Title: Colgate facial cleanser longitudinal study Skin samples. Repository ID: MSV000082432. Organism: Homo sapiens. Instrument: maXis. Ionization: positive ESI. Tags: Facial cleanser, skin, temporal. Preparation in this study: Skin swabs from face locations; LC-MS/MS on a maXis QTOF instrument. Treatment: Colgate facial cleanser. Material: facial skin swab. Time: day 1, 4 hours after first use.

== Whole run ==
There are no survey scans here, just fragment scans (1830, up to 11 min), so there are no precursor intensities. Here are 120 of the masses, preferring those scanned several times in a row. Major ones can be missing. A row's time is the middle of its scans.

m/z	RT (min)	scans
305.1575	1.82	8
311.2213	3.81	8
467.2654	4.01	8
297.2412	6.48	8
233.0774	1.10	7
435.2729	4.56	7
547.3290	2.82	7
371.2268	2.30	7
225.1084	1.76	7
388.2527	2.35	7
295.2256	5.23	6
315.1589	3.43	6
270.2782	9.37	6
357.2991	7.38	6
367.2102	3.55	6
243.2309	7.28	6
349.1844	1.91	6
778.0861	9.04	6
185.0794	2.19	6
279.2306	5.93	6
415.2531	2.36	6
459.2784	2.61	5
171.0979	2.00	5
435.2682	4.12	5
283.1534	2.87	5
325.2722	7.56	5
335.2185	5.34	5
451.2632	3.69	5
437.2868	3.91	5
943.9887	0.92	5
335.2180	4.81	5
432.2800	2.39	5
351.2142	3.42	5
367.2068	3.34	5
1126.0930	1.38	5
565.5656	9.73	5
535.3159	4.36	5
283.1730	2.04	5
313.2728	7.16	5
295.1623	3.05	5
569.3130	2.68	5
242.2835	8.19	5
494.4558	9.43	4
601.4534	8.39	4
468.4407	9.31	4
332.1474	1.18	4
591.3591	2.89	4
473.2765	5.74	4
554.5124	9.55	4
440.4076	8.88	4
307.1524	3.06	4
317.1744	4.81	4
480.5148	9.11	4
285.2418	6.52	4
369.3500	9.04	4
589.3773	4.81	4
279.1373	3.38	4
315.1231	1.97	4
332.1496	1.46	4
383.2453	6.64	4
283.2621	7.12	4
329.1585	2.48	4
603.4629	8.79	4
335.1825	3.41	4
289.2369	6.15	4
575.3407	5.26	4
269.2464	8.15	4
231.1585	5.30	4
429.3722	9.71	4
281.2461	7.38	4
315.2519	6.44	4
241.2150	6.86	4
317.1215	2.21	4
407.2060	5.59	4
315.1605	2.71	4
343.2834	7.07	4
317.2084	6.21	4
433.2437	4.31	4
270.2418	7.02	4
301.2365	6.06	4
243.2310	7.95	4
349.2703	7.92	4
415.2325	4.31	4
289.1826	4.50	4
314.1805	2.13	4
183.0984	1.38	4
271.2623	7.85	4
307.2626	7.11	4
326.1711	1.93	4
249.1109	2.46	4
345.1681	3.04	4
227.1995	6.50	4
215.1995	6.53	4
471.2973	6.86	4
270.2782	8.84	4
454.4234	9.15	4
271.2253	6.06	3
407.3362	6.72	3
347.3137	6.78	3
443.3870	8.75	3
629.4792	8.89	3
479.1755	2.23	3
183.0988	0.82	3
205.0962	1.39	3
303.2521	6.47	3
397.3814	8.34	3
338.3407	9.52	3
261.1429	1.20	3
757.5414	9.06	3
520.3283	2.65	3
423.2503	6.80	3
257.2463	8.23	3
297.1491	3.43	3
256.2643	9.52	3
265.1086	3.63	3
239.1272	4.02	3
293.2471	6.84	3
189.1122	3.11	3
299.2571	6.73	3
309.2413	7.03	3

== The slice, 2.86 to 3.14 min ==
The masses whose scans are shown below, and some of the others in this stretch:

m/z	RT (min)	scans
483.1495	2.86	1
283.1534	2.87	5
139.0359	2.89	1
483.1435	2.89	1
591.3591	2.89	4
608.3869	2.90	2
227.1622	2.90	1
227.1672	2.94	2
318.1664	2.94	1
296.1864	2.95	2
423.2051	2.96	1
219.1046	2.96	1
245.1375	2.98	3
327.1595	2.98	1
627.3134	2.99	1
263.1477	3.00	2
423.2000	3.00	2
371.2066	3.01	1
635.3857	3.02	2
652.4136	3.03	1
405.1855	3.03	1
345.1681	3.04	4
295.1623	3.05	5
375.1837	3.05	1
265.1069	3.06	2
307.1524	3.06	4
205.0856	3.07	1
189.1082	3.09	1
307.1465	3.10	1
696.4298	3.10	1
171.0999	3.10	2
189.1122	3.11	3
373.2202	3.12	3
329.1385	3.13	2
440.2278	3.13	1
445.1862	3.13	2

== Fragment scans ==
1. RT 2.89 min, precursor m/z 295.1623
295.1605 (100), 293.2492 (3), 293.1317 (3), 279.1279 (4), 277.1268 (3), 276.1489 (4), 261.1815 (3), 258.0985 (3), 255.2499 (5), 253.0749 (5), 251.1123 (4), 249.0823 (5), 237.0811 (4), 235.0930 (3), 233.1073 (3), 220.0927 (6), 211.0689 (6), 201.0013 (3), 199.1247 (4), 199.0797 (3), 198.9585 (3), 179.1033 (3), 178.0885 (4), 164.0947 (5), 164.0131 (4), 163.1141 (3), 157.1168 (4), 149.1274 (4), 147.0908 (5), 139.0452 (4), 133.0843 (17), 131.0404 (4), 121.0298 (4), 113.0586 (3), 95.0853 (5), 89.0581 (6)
Small ions: 149.1274 C6H17N2O2+, 95.0853 C7H11+.

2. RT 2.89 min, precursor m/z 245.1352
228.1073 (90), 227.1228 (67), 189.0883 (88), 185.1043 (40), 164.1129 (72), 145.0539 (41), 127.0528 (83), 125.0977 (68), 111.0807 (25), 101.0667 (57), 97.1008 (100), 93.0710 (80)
Precursor loses NH3 to 228.1073. Small ions: 93.0710 C7H9+.

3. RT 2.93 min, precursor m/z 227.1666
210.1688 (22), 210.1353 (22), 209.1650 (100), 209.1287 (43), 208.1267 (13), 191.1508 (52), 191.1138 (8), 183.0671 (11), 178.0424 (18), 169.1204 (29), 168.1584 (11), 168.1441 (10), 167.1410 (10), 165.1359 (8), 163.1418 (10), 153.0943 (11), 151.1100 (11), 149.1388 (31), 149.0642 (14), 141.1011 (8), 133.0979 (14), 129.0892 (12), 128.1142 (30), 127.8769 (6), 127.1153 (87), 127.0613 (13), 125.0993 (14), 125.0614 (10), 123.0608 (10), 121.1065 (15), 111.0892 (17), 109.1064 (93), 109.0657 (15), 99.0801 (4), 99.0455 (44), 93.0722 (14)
Small ions: 109.0657 C7H9O+.

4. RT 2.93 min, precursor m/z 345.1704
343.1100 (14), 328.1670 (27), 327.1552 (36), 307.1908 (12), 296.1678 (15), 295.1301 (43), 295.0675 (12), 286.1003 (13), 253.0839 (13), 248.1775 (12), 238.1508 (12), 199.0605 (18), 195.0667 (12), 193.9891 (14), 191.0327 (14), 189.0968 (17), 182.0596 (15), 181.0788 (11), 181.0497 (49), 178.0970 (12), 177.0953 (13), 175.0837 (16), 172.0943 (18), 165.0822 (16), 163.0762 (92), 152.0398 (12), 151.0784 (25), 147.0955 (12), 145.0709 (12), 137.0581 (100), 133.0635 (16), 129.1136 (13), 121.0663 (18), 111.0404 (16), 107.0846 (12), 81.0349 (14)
C20H25O5+; most likely C20H24O5 as [M+H]+. No structure assigned. Some main peaks are unassigned, so the spectrum may be mixed.

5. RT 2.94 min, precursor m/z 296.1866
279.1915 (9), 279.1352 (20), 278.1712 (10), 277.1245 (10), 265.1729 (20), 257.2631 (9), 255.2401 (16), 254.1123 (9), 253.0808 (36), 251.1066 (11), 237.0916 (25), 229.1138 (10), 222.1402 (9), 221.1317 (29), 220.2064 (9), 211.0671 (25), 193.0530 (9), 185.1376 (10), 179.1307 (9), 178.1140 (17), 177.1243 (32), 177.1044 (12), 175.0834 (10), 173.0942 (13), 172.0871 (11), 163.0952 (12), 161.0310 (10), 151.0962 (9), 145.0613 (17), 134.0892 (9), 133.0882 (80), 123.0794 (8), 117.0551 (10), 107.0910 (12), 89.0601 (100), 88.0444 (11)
Best ion formula, uncertain: C16H26NO4+. This scan alone may not settle the call. Some main peaks are unassigned, so the spectrum may be mixed.

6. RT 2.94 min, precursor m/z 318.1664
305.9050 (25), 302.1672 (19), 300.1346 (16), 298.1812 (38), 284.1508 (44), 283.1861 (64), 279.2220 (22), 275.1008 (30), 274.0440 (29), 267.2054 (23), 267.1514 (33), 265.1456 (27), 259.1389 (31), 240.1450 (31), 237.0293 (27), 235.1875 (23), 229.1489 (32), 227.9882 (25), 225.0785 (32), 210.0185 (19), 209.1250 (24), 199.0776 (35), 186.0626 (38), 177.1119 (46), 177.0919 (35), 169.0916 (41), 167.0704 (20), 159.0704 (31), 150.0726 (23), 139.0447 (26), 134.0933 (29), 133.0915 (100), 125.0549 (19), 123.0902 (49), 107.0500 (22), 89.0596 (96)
Best ion formula, uncertain: C16H25NNaO4+. Another ion of the same compound would help confirm this. Some main peaks are unassigned, so the spectrum may be mixed.

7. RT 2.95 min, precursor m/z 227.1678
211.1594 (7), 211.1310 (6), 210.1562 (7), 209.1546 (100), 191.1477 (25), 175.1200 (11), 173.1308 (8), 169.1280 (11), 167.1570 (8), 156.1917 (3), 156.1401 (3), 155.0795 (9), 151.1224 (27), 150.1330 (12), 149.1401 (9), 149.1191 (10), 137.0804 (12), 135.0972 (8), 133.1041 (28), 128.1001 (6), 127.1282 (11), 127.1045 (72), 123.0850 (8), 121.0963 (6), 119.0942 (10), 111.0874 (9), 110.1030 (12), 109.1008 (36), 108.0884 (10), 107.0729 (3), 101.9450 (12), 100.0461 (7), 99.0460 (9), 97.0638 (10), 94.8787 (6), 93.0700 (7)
Precursor loses 2 H2O to 191.1477.

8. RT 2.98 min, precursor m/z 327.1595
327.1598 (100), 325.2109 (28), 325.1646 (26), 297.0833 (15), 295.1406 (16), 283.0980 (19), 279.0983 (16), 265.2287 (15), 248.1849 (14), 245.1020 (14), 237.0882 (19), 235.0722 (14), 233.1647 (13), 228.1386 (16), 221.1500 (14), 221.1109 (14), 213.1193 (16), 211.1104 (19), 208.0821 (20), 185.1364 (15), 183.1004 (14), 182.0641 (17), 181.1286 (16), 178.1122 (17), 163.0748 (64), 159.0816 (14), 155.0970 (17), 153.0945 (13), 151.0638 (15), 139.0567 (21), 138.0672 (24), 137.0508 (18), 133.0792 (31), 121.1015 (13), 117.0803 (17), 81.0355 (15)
Best ion formula, uncertain: C20H23O4+. Some main peaks are unassigned, so the spectrum may be mixed.

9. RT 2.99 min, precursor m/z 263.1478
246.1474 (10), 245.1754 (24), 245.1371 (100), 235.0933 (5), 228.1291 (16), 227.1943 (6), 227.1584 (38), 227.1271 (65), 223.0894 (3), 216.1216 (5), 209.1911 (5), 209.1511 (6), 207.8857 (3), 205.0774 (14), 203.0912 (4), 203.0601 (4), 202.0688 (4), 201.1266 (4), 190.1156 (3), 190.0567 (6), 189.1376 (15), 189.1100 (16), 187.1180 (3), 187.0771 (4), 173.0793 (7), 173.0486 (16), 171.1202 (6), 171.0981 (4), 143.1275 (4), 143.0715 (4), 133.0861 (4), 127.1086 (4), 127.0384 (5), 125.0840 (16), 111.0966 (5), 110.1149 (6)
C12H23O6+; most likely C12H22O6 as [M+H]+. No structure assigned. Likely class: Hydroxy acids and derivatives. This scan alone may not settle the call.
Peaks: 127.0384 = C6H7O3+; 133.0861 = C6H13O3+; 173.0793 = C8H13O4+ (loss of C4H10O2); 227.1271 = C12H19O4+ (loss of 2 H2O); 245.1371 = C12H21O5+ (loss of H2O)

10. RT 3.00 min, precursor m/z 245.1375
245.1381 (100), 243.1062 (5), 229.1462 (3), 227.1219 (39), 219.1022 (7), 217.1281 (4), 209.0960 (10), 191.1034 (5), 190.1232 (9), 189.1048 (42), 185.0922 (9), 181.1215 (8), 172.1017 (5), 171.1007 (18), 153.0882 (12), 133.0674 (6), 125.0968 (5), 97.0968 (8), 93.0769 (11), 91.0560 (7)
Best ion formula, uncertain: C12H21O5+. This scan alone may not settle the call.

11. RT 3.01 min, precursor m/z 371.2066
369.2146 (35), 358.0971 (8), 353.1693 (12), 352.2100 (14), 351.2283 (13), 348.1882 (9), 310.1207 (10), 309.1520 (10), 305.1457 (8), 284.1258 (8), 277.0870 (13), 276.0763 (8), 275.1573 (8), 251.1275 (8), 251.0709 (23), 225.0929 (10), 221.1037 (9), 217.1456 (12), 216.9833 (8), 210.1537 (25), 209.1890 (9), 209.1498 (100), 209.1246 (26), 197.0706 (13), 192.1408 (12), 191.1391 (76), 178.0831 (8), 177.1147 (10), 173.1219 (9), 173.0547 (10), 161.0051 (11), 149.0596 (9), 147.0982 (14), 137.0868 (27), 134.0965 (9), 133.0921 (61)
Composition C19H31O7+; not identified further. This scan alone may not settle the call. Some main peaks are unassigned, so the spectrum may be mixed.

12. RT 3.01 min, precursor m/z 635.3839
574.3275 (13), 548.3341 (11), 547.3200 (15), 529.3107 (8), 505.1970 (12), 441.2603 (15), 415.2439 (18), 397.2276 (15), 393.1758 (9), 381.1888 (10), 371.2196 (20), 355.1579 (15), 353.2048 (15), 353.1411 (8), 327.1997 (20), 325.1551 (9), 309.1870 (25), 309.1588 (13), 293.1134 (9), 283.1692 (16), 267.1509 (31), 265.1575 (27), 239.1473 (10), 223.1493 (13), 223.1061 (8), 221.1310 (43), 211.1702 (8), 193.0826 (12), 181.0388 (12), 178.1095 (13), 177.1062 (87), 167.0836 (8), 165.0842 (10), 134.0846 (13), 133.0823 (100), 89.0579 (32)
Best ion formula, uncertain: C28H59O15+. This scan alone may not settle the call.

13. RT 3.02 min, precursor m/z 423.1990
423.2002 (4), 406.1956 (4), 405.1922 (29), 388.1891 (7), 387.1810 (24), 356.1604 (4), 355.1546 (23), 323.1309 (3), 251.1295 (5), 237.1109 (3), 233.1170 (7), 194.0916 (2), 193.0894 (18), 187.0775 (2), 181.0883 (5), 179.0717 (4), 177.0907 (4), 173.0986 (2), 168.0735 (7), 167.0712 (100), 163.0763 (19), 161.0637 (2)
Tentatively 5,5'-Dimethoxysecoisolariciresinol, COc1cc(CC(CO)C(CO)Cc2cc(OC)c(O)c(OC)c2)cc(OC)c1O (C22H30O8, [M+H]+). Likely class: Dibenzylbutane lignans.
Ranked candidates for C22H30O8 [M+H]+: 5,5'-Dimethoxysecoisolariciresinol, COc1cc(CC(CO)C(CO)Cc2cc(OC)c(O)c(OC)c2)cc(OC)c1O, p=0.57; not listed, p=0.43
Peaks: 163.0763 = C10H11O2+; 167.0712 = C9H11O3+; 233.1170 = C14H17O3+; 355.1546 = C21H23O5+; 387.1810 = C22H27O6+ (loss of 2 H2O); 405.1922 = C22H29O7+ (loss of H2O); 423.2002 = C22H31O8+ precursor

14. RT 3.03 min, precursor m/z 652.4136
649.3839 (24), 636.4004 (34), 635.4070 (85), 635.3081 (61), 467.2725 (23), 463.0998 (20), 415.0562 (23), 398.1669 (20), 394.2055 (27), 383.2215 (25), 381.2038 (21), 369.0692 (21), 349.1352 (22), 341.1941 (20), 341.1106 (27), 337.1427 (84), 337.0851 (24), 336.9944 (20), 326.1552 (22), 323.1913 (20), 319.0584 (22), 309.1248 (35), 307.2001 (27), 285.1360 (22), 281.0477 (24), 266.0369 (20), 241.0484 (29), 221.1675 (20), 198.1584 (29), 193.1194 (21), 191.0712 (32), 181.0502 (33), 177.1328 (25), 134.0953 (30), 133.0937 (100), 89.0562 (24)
Best ion formula, uncertain: C28H62NO15+. This scan alone may not settle the call.

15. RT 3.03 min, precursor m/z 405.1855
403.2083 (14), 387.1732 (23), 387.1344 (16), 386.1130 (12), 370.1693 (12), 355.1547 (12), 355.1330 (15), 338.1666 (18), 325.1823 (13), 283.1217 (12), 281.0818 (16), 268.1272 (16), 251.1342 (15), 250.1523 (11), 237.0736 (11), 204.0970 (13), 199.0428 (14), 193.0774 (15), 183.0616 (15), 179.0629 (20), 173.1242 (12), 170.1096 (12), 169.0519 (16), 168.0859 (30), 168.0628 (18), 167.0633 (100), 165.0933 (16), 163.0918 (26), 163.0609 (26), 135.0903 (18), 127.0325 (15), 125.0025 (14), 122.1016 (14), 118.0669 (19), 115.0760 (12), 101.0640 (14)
Precursor loses H2O to 387.1732. Small ions: 115.0760 C6H11O2+.

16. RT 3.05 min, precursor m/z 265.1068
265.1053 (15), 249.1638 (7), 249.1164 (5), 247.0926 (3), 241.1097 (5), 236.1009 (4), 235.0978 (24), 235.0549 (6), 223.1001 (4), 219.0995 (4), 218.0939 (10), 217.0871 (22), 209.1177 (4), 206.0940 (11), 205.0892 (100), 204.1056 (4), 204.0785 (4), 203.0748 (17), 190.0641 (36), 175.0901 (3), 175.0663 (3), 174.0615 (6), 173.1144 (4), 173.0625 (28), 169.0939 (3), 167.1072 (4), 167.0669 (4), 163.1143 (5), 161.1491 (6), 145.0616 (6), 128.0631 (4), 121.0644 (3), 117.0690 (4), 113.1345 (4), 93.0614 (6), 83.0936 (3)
Composition C14H17O5+; not identified further. This scan alone may not settle the call.

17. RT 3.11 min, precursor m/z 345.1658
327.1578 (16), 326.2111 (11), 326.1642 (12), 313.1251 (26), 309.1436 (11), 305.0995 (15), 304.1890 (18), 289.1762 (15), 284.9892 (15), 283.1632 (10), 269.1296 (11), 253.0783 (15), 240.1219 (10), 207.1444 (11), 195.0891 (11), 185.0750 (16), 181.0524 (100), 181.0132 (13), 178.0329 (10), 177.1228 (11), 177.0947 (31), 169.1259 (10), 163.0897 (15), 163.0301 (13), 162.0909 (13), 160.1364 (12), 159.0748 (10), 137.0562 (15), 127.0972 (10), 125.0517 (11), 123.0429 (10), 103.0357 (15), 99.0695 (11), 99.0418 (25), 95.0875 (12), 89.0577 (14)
Best ion formula, uncertain: C20H25O5+. This scan alone may not settle the call. Some main peaks are unassigned, so the spectrum may be mixed.

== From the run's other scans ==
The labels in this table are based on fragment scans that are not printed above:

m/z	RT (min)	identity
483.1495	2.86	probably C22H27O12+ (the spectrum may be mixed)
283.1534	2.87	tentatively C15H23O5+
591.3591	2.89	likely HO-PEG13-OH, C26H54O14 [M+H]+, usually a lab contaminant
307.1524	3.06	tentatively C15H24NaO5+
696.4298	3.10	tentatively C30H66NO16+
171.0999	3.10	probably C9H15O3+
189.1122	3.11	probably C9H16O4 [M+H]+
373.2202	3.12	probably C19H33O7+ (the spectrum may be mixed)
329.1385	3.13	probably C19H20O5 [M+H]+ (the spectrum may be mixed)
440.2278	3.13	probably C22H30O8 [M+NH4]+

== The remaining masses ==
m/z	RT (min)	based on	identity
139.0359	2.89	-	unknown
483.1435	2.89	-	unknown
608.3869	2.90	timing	probably [M+NH4]+ of the molecule that gives 591.3591 (likely HO-PEG13-OH), usually a lab contaminant
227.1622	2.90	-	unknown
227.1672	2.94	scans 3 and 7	unknown
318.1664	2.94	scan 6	tentatively C16H25NNaO4+ (the spectrum may be mixed)
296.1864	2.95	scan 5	tentatively C16H26NO4+ (the spectrum may be mixed)
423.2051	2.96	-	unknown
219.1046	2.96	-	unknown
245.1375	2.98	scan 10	tentatively C12H21O5+
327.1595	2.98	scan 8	tentatively C20H23O4+ (the spectrum may be mixed)
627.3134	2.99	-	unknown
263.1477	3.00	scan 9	probably C12H22O6 [M+H]+
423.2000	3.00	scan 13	tentatively 5,5'-Dimethoxysecoisolariciresinol, C22H30O8 [M+H]+
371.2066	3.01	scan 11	probably C19H31O7+ (the spectrum may be mixed)
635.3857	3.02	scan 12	tentatively C28H59O15+, in a PEG-type series, so probably a contaminant
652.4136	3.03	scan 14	tentatively C28H62NO15+
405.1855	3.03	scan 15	unknown
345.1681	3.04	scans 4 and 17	probably C20H24O5 [M+H]+ (the spectrum may be mixed)
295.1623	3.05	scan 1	unknown
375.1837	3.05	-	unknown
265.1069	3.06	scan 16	probably C14H17O5+
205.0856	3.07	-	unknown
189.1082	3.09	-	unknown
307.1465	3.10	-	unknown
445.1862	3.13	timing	probably [M+Na]+ of the molecule that gives 440.2278 (C22H30O8)

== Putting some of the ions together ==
- At 2.89 min, 2 masses probably come from one molecule, likely HO-PEG13-OH (C26H54O14), usually a lab contaminant: 591.3591 [M+H]+ and 608.3869 [M+NH4]+.
- At 3.13 min, 2 masses probably come from one molecule, C22H30O8: 440.2278 [M+NH4]+ and 445.1862 [M+Na]+.